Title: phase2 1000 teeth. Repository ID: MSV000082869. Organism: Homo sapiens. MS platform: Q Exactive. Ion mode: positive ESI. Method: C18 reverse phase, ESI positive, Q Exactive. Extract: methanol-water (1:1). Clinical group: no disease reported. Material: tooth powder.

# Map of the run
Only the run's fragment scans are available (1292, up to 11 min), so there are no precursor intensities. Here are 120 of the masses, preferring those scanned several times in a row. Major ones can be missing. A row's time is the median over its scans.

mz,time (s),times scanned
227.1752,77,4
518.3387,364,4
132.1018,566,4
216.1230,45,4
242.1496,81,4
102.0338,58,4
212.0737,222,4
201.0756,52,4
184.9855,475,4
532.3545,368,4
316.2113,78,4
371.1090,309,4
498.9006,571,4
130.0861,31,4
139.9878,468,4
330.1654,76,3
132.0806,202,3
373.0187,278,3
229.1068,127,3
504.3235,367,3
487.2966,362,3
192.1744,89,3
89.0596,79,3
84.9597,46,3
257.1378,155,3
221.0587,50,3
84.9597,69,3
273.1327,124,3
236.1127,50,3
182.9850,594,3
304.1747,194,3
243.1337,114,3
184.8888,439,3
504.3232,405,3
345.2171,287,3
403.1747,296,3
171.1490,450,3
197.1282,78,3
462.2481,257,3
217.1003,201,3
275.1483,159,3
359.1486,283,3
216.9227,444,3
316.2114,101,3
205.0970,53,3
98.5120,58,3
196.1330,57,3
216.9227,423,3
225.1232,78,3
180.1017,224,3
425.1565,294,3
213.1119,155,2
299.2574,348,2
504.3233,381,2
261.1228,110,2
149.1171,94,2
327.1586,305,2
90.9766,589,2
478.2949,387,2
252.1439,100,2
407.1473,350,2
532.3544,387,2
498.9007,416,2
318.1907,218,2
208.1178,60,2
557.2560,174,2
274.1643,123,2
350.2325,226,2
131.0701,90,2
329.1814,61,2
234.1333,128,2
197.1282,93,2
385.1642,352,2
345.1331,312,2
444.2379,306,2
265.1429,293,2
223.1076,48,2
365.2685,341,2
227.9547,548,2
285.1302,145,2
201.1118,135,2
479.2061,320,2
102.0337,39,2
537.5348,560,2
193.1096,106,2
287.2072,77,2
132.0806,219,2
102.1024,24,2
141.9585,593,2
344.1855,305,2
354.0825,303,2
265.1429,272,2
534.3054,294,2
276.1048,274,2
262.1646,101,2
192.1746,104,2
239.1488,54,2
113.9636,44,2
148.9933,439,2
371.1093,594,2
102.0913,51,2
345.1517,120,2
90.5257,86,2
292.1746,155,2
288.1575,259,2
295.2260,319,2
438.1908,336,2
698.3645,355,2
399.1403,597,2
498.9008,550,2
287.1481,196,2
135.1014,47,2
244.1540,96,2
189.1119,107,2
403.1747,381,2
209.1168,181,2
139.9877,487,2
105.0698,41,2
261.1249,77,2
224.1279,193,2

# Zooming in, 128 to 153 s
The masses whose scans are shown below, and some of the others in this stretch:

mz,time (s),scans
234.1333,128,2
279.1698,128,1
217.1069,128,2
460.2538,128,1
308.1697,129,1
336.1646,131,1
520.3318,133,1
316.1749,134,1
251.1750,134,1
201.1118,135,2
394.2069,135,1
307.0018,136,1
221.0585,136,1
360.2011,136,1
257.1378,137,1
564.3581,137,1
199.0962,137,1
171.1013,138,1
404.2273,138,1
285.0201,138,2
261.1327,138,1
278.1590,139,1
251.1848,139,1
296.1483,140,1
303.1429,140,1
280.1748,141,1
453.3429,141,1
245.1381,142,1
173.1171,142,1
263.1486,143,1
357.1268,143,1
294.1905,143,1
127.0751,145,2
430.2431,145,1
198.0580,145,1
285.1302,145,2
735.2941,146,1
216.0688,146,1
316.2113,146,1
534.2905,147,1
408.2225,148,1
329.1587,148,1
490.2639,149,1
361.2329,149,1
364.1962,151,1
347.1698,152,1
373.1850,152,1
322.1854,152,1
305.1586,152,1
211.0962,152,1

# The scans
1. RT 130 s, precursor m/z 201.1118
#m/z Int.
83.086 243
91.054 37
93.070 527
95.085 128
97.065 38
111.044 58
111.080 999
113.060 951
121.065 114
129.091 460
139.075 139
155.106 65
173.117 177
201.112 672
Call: Composition C10H17O4+; not identified further. (p = 1.00).
Annotated peaks:
- 201.112 C10H17O4+ (precursor)
- 173.117 C9H17O3+ (CO lost)
- 155.106 C9H15O2+ (CH2O2 lost)
- 139.075 C8H11O2+ (C2H6O2 lost)
- 129.091 C7H13O2+ (C3H4O2 lost)
- 121.065 C8H9O+
- 113.060 C6H9O2+ (C4H8O2 lost)
- 111.080 C7H11O+ (C3H6O3 lost)
- 111.044 C6H7O2+ (C4H10O2 lost)
- 95.085 C7H11+
- 93.070 C7H9+
- 83.086 C6H11+

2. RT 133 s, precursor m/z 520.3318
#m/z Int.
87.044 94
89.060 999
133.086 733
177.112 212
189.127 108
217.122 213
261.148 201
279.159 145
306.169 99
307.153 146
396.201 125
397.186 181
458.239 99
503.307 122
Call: [M+NH4]+ of C22H46O12, probably undecaethylene glycol, OCCOCCOCCOCCOCCOCCOCCOCCOCCOCCOCCO. (p = 0.83). Likely class: Organooxygen compounds.
Annotated peaks:
- 503.307 C22H47O12+ (NH3 lost)
- 279.159 C16H23O4+
- 261.148 C16H21O3+
- 217.122 C14H17O2+
- 189.127 C13H17O+
- 177.112 C8H17O4+ (piece *CCOCCOCCOCCO)
- 133.086 C6H13O3+ (piece *CCOCCOCCO)
- 89.060 C4H9O2+ (piece *CCOCCO)
- 87.044 C4H7O2+
Ranked candidates for C22H46O12 [M+NH4]+:
- undecaethylene glycol, OCCOCCOCCOCCOCCOCCOCCOCCOCCOCCOCCO (0.83)
- CCOC(O)COCCOCCOCCOCCOCCOCCOCCOCCOCCO (0.07)
- other (0.10)

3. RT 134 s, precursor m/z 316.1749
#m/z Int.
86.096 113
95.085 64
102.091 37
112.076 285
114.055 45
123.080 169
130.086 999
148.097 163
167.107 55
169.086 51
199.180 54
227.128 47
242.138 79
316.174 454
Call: Composition C15H26NO6+; not identified further. (p = 0.93).
Annotated peaks:
- 316.174 C15H26NO6+ (precursor)
- 242.138 C12H20NO4+ (C3H6O2 lost)
- 227.128 C12H19O4+ (C3H7NO2 lost)
- 169.086 C9H13O3+
- 167.107 C10H15O2+
- 148.097 C6H14NO3+
- 130.086 C6H12NO2+
- 123.080 C8H11O+
- 114.055 C5H8NO2+
- 112.076 C6H10NO+
- 95.085 C7H11+
- 86.096 C5H12N+

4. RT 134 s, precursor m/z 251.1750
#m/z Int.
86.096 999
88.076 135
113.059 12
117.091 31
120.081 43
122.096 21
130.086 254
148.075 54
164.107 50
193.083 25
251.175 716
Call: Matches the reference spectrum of Lidocaine-N-Oxide. Formula C14H22N2O2, ion [M+H]+, structure CC[N+]([O-])(CC)CC(=O)Nc1c(C)cccc1C. (Organic acids and derivatives > Carboxylic acids and derivatives).
Annotated peaks:
- 251.175 C14H23N2O2+ (precursor)
- 164.107 C10H14NO+ (piece *CC(=O)Nc1c(C)cccc1C)
- 148.075 C9H10NO+ (piece *C(=O)Nc1c(C)cccc1C)
- 130.086 C6H12NO2+ (piece *C(=O)C[N+]([O-])(CC)CC)
- 122.096 C8H12N+ (piece *Nc1c(C)cccc1C)
- 120.081 C8H10N+ (piece *Nc1c(C)cccc1C)
- 88.076 C4H10NO+ (piece *[N+]([O-])(CC)CC)
- 86.096 C5H12N+

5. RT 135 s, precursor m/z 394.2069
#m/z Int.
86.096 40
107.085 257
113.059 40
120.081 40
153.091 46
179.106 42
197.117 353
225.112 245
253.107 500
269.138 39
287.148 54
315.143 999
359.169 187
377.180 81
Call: Formula candidates: C17H32NO9+, score 0.83. If right, neutral C17H28O9, [M+NH4]+. Assuming C17H32NO9+: assigned product ions: 377.180 C17H29O9+, 359.169 C17H27O8+, 315.143 C15H23O7+, 287.148 C14H23O6+, 197.117 C11H17O3+, 179.106 C11H15O2+, 153.091 C9H13O2+, 107.085 C8H11+. Precursor loses H2O + NH3 to 359.169.

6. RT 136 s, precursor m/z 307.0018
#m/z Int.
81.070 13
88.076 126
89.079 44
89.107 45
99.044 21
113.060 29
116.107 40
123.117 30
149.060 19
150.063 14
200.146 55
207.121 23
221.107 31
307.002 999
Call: Composition C10H9ClN4NaO2S+; not identified further. This ion alone may not settle the call.

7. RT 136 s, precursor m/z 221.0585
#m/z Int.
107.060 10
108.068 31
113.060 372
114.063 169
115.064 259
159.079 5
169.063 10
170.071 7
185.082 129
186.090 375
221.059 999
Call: Best ion formula, uncertain: C10H10ClN4+.

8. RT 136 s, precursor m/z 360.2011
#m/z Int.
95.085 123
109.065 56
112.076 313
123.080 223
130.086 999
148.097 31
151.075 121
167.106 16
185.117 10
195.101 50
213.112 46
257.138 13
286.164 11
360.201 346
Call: Composition C17H30NO7+; not identified further. (p = 0.97). Likely class: Carboxylic acids and derivatives.
Annotated peaks:
- 360.201 C17H30NO7+ (precursor)
- 213.112 C11H17O4+
- 195.101 C11H15O3+
- 151.075 C9H11O2+
- 130.086 C6H12NO2+
- 123.080 C8H11O+
- 112.076 C6H10NO+
- 109.065 C7H9O+
- 95.085 C7H11+

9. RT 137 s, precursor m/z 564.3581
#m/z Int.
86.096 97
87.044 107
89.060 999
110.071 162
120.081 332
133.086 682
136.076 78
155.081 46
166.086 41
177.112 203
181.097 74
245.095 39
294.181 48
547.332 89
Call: Composition C24H54NO13+; not identified further. (p = 1.00). Likely class: Organooxygen compounds.
Annotated peaks:
- 547.332 C24H51O13+ (NH3 lost)
- 177.112 C8H17O4+
- 166.086 C9H12NO2+
- 133.086 C6H13O3+
- 89.060 C4H9O2+
- 87.044 C4H7O2+

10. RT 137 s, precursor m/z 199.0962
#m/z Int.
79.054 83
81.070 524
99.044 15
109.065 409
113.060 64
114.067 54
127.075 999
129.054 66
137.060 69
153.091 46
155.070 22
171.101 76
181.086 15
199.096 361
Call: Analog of 3,4-dimethoxy-5-hydroxybenzaldehyde (COC(=CO)C(=CCC=O)OC); mass difference +26.0157, +C2H2. Formula C10H14O4, [M+H]+. The formula is firmer than the structure.
Annotated peaks:
- 199.096 C10H15O4+ (precursor)
- 181.086 C10H13O3+ (H2O lost)
- 155.070 C8H11O3+ (C2H4O lost)
- 137.060 C8H9O2+ (C2H6O2 lost)
- 127.075 C7H11O2+ (C3H4O2 lost)
- 113.060 C6H9O2+ (C4H6O2 lost)
- 109.065 C7H9O+ (C3H6O3 lost)
- 99.044 C5H7O2+
- 81.070 C6H9+

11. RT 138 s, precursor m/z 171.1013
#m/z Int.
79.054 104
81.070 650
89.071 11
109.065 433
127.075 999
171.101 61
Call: C9H15O3+; most likely C9H14O3 as [M+H]+. No structure assigned. (p = 0.92).
Annotated peaks:
- 171.101 C9H15O3+ (precursor)
- 127.075 C7H11O2+ (C2H4O lost)
- 109.065 C7H9O+ (C2H6O2 lost)
- 81.070 C6H9+ (C3H6O3 lost)
- 79.054 C6H7+ (C3H8O3 lost)
Ranked candidates for C9H14O3 [M+H]+:
- OCC1C2CCC3(OCCO3)C12 (0.21)
- C=C1C(O)CC2OC(C)OCC12 (0.04)
- 1,4-dioxaspiro[4.5]dec-7-en-8-ylmethanol, OCC1=CCC2(CC1)OCCO2 (0.04)
- other (0.71)

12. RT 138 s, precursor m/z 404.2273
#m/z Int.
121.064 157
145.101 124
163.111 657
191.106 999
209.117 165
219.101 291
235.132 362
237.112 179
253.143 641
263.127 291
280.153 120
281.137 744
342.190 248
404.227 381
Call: C19H34NO8+; most likely C19H33NO8 as [M+H]+. No structure assigned. (p = 0.95).
Annotated peaks:
- 404.227 C19H34NO8+ (precursor)
- 342.190 C17H28NO6+ (C2H6O2 lost)
- 253.143 C14H21O4+
- 219.101 C13H15O3+
- 209.117 C12H17O3+
- 191.106 C12H15O2+
- 163.111 C11H15O+
- 145.101 C11H13+
- 121.064 C8H9O+

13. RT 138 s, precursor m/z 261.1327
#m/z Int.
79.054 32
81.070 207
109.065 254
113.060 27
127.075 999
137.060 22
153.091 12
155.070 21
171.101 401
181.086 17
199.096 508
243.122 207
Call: C12H21O6+; most likely C12H20O6 as [M+H]+. No structure assigned. (p = 0.76).
Annotated peaks:
- 243.122 C12H19O5+ (H2O lost)
- 199.096 C10H15O4+ (C2H6O2 lost)
- 171.101 C9H15O3+ (C3H6O3 lost)
- 127.075 C7H11O2+
- 109.065 C7H9O+
- 81.070 C6H9+

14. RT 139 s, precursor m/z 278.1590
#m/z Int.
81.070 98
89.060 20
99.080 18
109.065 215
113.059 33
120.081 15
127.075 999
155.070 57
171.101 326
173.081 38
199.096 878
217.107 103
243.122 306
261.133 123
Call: Comes out with scan 13, and the two masses fit one molecule, C12H20O6, as [M+H]+ there and [M+NH4]+ here. So this ion is probably C12H24NO6+.
Annotated peaks:
- 261.133 C12H21O6+ (NH3 lost)
- 243.122 C12H19O5+ (H2O + NH3 lost)
- 217.107 C10H17O5+ (C2H7NO lost)
- 199.096 C10H15O4+
- 171.101 C9H15O3+
- 127.075 C7H11O2+
- 109.065 C7H9O+
- 81.070 C6H9+

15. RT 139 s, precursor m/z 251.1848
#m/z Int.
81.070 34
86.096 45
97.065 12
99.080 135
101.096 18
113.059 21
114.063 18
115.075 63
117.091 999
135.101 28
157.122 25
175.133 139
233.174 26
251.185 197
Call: C12H27O5+; most likely C12H26O5 as [M+H]+. No structure assigned. (p = 0.99). Likely class: Organooxygen compounds.
Annotated peaks:
- 251.185 C12H27O5+ (precursor)
- 175.133 C9H19O3+ (C3H8O2 lost)
- 117.091 C6H13O2+
- 115.075 C6H11O2+
- 99.080 C6H11O+
Ranked candidates for C12H26O5 [M+H]+:
- CC(O)COCC(C)OC(C)COCC(C)O (0.29)
- Tetrapropylene glycol, CC(O)COC(C)COC(C)COC(C)CO (0.18)
- CC(O)COC(C)COCC(C)OCC(C)O (0.17)
- 1-[2-[2-(2-hydroxypropoxy)propoxy]propoxy]propan-2-ol, CC(O)COCC(C)OCC(C)OCC(C)O (0.09)
- 3-[3-[3-(3-hydroxypropoxy)propoxy]propoxy]propan-1-ol, OCCCOCCCOCCCOCCCO (0.09)
- other (0.18)

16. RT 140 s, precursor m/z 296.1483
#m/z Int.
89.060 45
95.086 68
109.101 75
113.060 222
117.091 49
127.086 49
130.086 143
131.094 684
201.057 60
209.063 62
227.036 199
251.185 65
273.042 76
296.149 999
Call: Best ion formula, uncertain: C15H22NO5+. This scan alone may not settle the call. (p = 0.67).
Annotated peaks:
- 296.149 C15H22NO5+ (precursor)
- 130.086 C6H12NO2+
- 117.091 C6H13O2+
- 113.060 C6H9O2+
- 109.101 C8H13+
- 95.086 C7H11+
- 89.060 C4H9O2+

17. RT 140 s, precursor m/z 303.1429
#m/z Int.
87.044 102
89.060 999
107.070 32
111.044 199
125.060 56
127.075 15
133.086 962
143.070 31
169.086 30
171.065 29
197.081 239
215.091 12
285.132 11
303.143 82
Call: Best ion formula, uncertain: C14H23O7+. (p = 0.53).
Annotated peaks:
- 303.143 C14H23O7+ (precursor)
- 197.081 C10H13O4+
- 133.086 C6H13O3+
- 125.060 C7H9O2+
- 111.044 C6H7O2+
- 89.060 C4H9O2+
- 87.044 C4H7O2+

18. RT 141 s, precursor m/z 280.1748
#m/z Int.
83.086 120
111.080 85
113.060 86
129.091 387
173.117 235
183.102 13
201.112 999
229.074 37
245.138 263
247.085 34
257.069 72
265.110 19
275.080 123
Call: Best ion formula, uncertain: C12H26NO6+. (p = 0.74).
Annotated peaks:
- 245.138 C12H21O5+ (H2O + NH3 lost)
- 201.112 C10H17O4+
- 173.117 C9H17O3+
- 129.091 C7H13O2+
- 113.060 C6H9O2+
- 111.080 C7H11O+
- 83.086 C6H11+
Ranked candidates for C12H22O6 [M+NH4]+:
- bis(2-hydroxyethyl) octanedioate, O=C(CCCCCCC(=O)OCCO)OCCO (0.12)
- bis(2-hydroxyethyl) 2-butan-2-ylbutanedioate, CCC(C)C(CC(=O)OCCO)C(=O)OCCO (0.08)
- other (0.80)

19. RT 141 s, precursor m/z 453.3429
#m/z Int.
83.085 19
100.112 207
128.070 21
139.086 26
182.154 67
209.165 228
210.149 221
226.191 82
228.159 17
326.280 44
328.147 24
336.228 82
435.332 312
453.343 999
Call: Composition C24H45N4O4+; not identified further. (p = 1.00). Likely class: Lactams.
Annotated peaks:
- 453.343 C24H45N4O4+ (precursor)
- 435.332 C24H43N4O3+ (H2O lost)
- 336.228 C18H30N3O3+
- 326.280 C18H36N3O2+
- 228.159 C12H22NO3+
- 226.191 C12H24N3O+
- 210.149 C12H20NO2+
- 209.165 C12H21N2O+
- 182.154 C11H20NO+
- 139.086 C7H11N2O+
- 128.070 C6H10NO2+
- 100.112 C6H14N+
- 83.085 C6H11+

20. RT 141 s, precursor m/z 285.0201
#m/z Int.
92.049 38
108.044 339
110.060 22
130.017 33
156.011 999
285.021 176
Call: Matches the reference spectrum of Sulfachloropyridazine. Formula C10H9ClN4O2S, ion [M+H]+, structure Nc1ccc(S(=O)(=O)Nc2ccc(Cl)nn2)cc1. A positional isomer or stereoisomer could give the same spectrum. Belongs to Benzene and substituted derivatives.
Annotated peaks:
- 285.021 C10H10ClN4O2S+ (precursor)
- 156.011 C6H6NO2S+ (piece *S(=O)(=O)c1ccc(N)cc1)
- 130.017 C4H5ClN3+ (piece *Nc1ccc(Cl)nn1)
- 110.060 C6H8NO+
- 108.044 C6H6NO+
- 92.049 C6H6N+ (piece *c1ccc(N)cc1)

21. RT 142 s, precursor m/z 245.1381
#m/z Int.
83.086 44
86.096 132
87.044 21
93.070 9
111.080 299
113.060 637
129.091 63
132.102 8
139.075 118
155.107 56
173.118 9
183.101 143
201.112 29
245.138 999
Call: Formula only (level 4): ion C12H21O5+; adduct uncertain.
Annotated peaks:
- 245.138 C12H21O5+ (precursor)
- 201.112 C10H17O4+ (C2H4O lost)
- 183.101 C10H15O3+ (C2H6O2 lost)
- 155.107 C9H15O2+ (C3H6O3 lost)
- 139.075 C8H11O2+
- 129.091 C7H13O2+
- 113.060 C6H9O2+
- 111.080 C7H11O+
- 83.086 C6H11+

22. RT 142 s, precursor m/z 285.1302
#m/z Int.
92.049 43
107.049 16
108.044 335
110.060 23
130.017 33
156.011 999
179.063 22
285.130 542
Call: Composition C12H22NaO6+; not identified further. This ion alone may not settle the call. Some main peaks are unassigned, so the spectrum may be mixed.

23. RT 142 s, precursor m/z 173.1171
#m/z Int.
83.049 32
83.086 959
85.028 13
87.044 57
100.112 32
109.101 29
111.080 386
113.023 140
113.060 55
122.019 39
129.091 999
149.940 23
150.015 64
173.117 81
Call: Composition C9H17O3+; not identified further. (p = 0.94).
Annotated peaks:
- 173.117 C9H17O3+ (precursor)
- 129.091 C7H13O2+ (C2H4O lost)
- 113.060 C6H9O2+ (C3H8O lost)
- 111.080 C7H11O+ (C2H6O2 lost)
- 87.044 C4H7O2+ (C5H10O lost)
- 83.086 C6H11+ (C3H6O3 lost)

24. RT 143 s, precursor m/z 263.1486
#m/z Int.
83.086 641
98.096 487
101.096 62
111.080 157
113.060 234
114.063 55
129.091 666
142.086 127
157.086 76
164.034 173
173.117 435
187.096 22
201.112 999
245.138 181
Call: C12H23O6+; most likely C12H22O6 as [M+H]+. No structure assigned. (p = 0.99).
Annotated peaks:
- 245.138 C12H21O5+ (H2O lost)
- 201.112 C10H17O4+ (C2H6O2 lost)
- 173.117 C9H17O3+ (C3H6O3 lost)
- 157.086 C8H13O3+
- 129.091 C7H13O2+
- 113.060 C6H9O2+
- 111.080 C7H11O+
- 101.096 C6H13O+
- 83.086 C6H11+

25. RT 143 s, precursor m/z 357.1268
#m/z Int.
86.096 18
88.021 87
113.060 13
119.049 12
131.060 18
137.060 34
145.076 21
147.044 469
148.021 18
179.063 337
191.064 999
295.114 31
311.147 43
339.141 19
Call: Formula candidates: C19H21N2O3S+, score 0.47.

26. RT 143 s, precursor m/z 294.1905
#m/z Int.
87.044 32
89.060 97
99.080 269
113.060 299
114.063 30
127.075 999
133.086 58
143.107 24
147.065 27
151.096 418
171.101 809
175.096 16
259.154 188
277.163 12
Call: C13H28NO6+; most likely C13H24O6 as [M+NH4]+. No structure assigned. (p = 0.99).
Annotated peaks:
- 259.154 C13H23O5+ (H2O + NH3 lost)
- 151.096 C6H15O4+
- 133.086 C6H13O3+
- 127.075 C7H11O2+
- 113.060 C6H9O2+
- 99.080 C6H11O+
- 89.060 C4H9O2+
Ranked candidates for C13H24O6 [M+NH4]+:
- CC(=O)CCCCC(=O)OCCOCCOCCO (in silico) (0.17)
- other (0.83)

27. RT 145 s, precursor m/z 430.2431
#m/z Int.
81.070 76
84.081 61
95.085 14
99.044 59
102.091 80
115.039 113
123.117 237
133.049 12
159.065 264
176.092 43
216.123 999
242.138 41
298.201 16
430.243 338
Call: Composition C21H36NO8+; not identified further. (p = 0.99). Likely class: Carboxylic acids and derivatives.
Annotated peaks:
- 430.243 C21H36NO8+ (precursor)
- 242.138 C12H20NO4+
- 216.123 C10H18NO4+
- 176.092 C7H14NO4+
- 159.065 C7H11O4+
- 123.117 C9H15+
- 115.039 C5H7O3+
- 102.091 C5H12NO+
- 99.044 C5H7O2+
- 84.081 C5H10N+
- 81.070 C6H9+

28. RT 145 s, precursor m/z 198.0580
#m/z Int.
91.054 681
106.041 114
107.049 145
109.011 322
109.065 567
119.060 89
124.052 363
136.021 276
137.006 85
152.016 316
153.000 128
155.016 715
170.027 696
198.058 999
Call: Composition C9H12NO2S+; not identified further. (p = 1.00).
Annotated peaks:
- 198.058 C9H12NO2S+ (precursor)
- 170.027 C7H8NO2S+ (C2H4 lost)
- 155.016 C7H7O2S+ (C2H5N lost)
- 153.000 C7H5O2S+ (C2H7N lost)
- 152.016 C7H6NOS+ (C2H6O lost)
- 137.006 C7H5OS+ (C2H7NO lost)
- 136.021 C7H6NS+ (C2H6O2 lost)
- 124.052 C7H8O2+•
- 109.065 C7H9O+ (C2H3NOS lost)
- 109.011 C6H5S+ (C3H7NO2 lost)
- 107.049 C7H7O+ (C2H5NOS lost)
- 106.041 C7H6O+•
- 91.054 C7H7+

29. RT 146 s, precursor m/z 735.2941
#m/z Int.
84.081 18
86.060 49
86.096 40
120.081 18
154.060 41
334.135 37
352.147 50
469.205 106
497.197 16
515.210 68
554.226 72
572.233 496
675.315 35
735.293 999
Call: Best ion formula, uncertain: C34H44N6NaO11+. (p = 0.66).
Annotated peaks:
- 735.293 C34H44N6NaO11+ (precursor)
- 86.096 C5H12N+
- 86.060 C4H8NO+

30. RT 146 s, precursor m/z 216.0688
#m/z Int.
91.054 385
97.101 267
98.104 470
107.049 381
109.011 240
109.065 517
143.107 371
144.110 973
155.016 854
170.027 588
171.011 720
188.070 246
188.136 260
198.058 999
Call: C9H14NO3S+; most likely C9H13NO3S as [M+H]+. No structure assigned. (p = 0.82). Likely class: Benzene and substituted derivatives.
Annotated peaks:
- 198.058 C9H12NO2S+ (H2O lost)
- 171.011 C7H7O3S+ (C2H7N lost)
- 170.027 C7H8NO2S+ (C2H6O lost)
- 155.016 C7H7O2S+ (C2H7NO lost)
- 109.065 C7H9O+
- 109.011 C6H5S+
- 107.049 C7H7O+
- 97.101 C7H13+
- 91.054 C7H7+
Ranked candidates for C9H13NO3S [M+H]+:
- N-(2-hydroxyethyl)-4-methylbenzenesulfonamide, Cc1ccc(S(=O)(=O)NCCO)cc1 (0.29)
- 2-(hydroxymethyl)-N,N-dimethylbenzenesulfonamide, CN(C)S(=O)(=O)c1ccccc1CO (0.05)
- other (0.66)

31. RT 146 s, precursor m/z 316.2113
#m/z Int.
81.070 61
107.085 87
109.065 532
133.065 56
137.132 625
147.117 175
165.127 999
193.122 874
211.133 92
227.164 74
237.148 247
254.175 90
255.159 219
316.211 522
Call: Composition C16H30NO5+; not identified further. This scan alone may not settle the call. (p = 0.94).
Annotated peaks:
- 316.211 C16H30NO5+ (precursor)
- 255.159 C14H23O4+ (C2H7NO lost)
- 254.175 C14H24NO3+ (C2H6O2 lost)
- 237.148 C14H21O3+
- 227.164 C13H23O3+ (C3H7NO2 lost)
- 211.133 C12H19O3+
- 165.127 C11H17O+
- 147.117 C11H15+
- 137.132 C10H17+
- 133.065 C9H9O+
- 109.065 C7H9O+
- 107.085 C8H11+
- 81.070 C6H9+

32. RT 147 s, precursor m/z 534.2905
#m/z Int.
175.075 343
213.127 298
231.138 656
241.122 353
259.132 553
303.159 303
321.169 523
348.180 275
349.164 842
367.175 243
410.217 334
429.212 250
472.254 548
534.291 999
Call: Not annotated.

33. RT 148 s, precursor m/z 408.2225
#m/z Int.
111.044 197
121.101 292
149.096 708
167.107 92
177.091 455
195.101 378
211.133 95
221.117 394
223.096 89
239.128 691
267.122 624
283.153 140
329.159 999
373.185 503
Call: Tentatively C=C(CC(C)(CC(C)(C)C(=O)OCCO)C(=O)OCCO)C(=O)OCCO or a related isomer (C18H30O9, [M+NH4]+). (p = 0.50).
Annotated peaks:
- 373.185 C18H29O8+ (H2O + NH3 lost)
- 329.159 C16H25O7+
- 283.153 C15H23O5+
- 223.096 C12H15O4+
- 221.117 C13H17O3+
- 211.133 C12H19O3+
- 195.101 C11H15O3+
- 177.091 C11H13O2+
- 167.107 C10H15O2+
- 149.096 C10H13O+
- 121.101 C9H13+
- 111.044 C6H7O2+

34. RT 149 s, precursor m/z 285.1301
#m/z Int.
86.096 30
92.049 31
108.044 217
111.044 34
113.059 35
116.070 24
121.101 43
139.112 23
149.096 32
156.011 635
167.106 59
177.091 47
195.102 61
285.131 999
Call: Comes out with scan 24, and together they fit one molecule, C12H22O6, as [M+H]+ there and [M+Na]+ here. That would make the ion C12H22NaO6+.

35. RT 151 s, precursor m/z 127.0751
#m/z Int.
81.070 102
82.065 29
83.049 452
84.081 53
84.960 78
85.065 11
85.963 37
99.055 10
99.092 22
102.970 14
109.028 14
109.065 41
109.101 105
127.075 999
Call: Precursor loses CH2O2 to 81.070. By mass alone: 109.065 C7H9O+, 83.049 C5H7O+, 82.065 C5H8N+, 81.070 C6H9+.

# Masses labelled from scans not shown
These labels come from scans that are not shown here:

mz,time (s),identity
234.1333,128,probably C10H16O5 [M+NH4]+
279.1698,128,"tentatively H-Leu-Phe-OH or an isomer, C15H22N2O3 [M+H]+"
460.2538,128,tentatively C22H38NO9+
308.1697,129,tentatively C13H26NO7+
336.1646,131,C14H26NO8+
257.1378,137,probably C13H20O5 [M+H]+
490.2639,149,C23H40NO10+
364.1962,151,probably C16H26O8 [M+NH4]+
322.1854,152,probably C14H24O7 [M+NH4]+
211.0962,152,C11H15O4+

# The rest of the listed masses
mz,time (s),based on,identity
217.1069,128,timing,probably [M+H]+ of the molecule that gives 234.1333 (C10H16O5)
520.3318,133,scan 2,"likely undecaethylene glycol, C22H46O12 [M+NH4]+, usually a lab contaminant"
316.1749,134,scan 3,C15H26NO6+
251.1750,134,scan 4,"putatively Lidocaine-N-Oxide, C14H22N2O2 [M+H]+"
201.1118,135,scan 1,C10H17O4+
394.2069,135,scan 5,unassigned
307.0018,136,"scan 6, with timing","probably [M+Na]+ of the molecule that gives 285.0201 (putatively Sulfachloropyridazine), often an added standard"
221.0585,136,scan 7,tentatively C10H10ClN4+
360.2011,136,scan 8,C17H30NO7+
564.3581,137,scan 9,C24H54NO13+
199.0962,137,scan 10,probably C10H14O4 [M+H]+
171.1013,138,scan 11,probably C9H14O3 [M+H]+
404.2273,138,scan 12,probably C19H33NO8 [M+H]+
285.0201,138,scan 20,"putatively Sulfachloropyridazine, C10H9ClN4O2S [M+H]+, often an added standard"
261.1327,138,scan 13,probably C12H20O6 [M+H]+
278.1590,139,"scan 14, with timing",probably [M+NH4]+ of the molecule that gives 261.1327 (C12H20O6)
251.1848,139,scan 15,probably C12H26O5 [M+H]+
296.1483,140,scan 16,tentatively C15H22NO5+
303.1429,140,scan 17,tentatively C14H23O7+
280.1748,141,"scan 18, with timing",probably [M+NH4]+ of the molecule that gives 263.1486 (C12H22O6)
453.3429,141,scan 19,C24H45N4O4+
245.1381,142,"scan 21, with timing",probably [M+H-H2O]+ of the molecule that gives 263.1486 (C12H22O6)
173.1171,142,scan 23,C9H17O3+
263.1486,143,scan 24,probably C12H22O6 [M+H]+
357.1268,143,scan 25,unassigned
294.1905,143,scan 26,probably C13H24O6 [M+NH4]+
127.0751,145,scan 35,unassigned
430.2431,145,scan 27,C21H36NO8+
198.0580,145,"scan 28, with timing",probably [M+H-H2O]+ of the molecule that gives 216.0688 (C9H13NO3S)
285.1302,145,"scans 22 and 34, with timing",probably [M+Na]+ of the molecule that gives 263.1486 (C12H22O6)
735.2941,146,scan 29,tentatively C34H44N6NaO11+
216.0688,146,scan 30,probably C9H13NO3S [M+H]+
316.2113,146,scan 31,probably C16H30NO5+
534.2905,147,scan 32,unassigned
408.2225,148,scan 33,"tentatively C=C(CC(C)(CC(C)(C)C(=O)OCCO)C(=O)OCCO)C(=O)OCCO or an isomer, C18H30O9 [M+NH4]+"
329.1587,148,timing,probably [M+H-H2O]+ of the molecule that gives 364.1962 (C16H26O8)
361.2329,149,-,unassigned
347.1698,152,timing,probably [M+H]+ of the molecule that gives 364.1962 (C16H26O8)
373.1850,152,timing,probably [M+H-H2O]+ of the molecule that gives 408.2225 (C18H30O9)
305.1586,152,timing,probably [M+H]+ of the molecule that gives 322.1854 (C14H24O7)

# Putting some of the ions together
- At 128 s, 2 masses probably come from one molecule, C10H16O5: 234.1333 [M+NH4]+ and 217.1069 [M+H]+.
- At 138 s, 2 masses probably come from one molecule, putatively Sulfachloropyridazine (C10H9ClN4O2S), often an added standard: 285.0201 [M+H]+ and 307.0018 [M+Na]+.
- At 138 s, 2 masses probably come from one molecule, C12H20O6: 261.1327 [M+H]+ and 278.1590 [M+NH4]+.
- At 143 s, 4 masses probably come from one molecule, C12H22O6: 263.1486 [M+H]+, 285.1302 [M+Na]+, 280.1748 [M+NH4]+ and 245.1381 [M+H-H2O]+.
- At 146 s, 2 masses probably come from one molecule, C9H13NO3S: 216.0688 [M+H]+ and 198.0580 [M+H-H2O]+.
- At 148 s, 2 masses probably come from one molecule, tentatively C=C(CC(C)(CC(C)(C)C(=O)OCCO)C(=O)OCCO)C(=O)OCCO or an isomer (C18H30O9): 408.2225 [M+NH4]+ and 373.1850 [M+H-H2O]+.
- At 151 s, 3 masses probably come from one molecule, C16H26O8: 364.1962 [M+NH4]+, 347.1698 [M+H]+ and 329.1587 [M+H-H2O]+.
- At 152 s, 2 masses probably come from one molecule, C14H24O7: 322.1854 [M+NH4]+ and 305.1586 [M+H]+.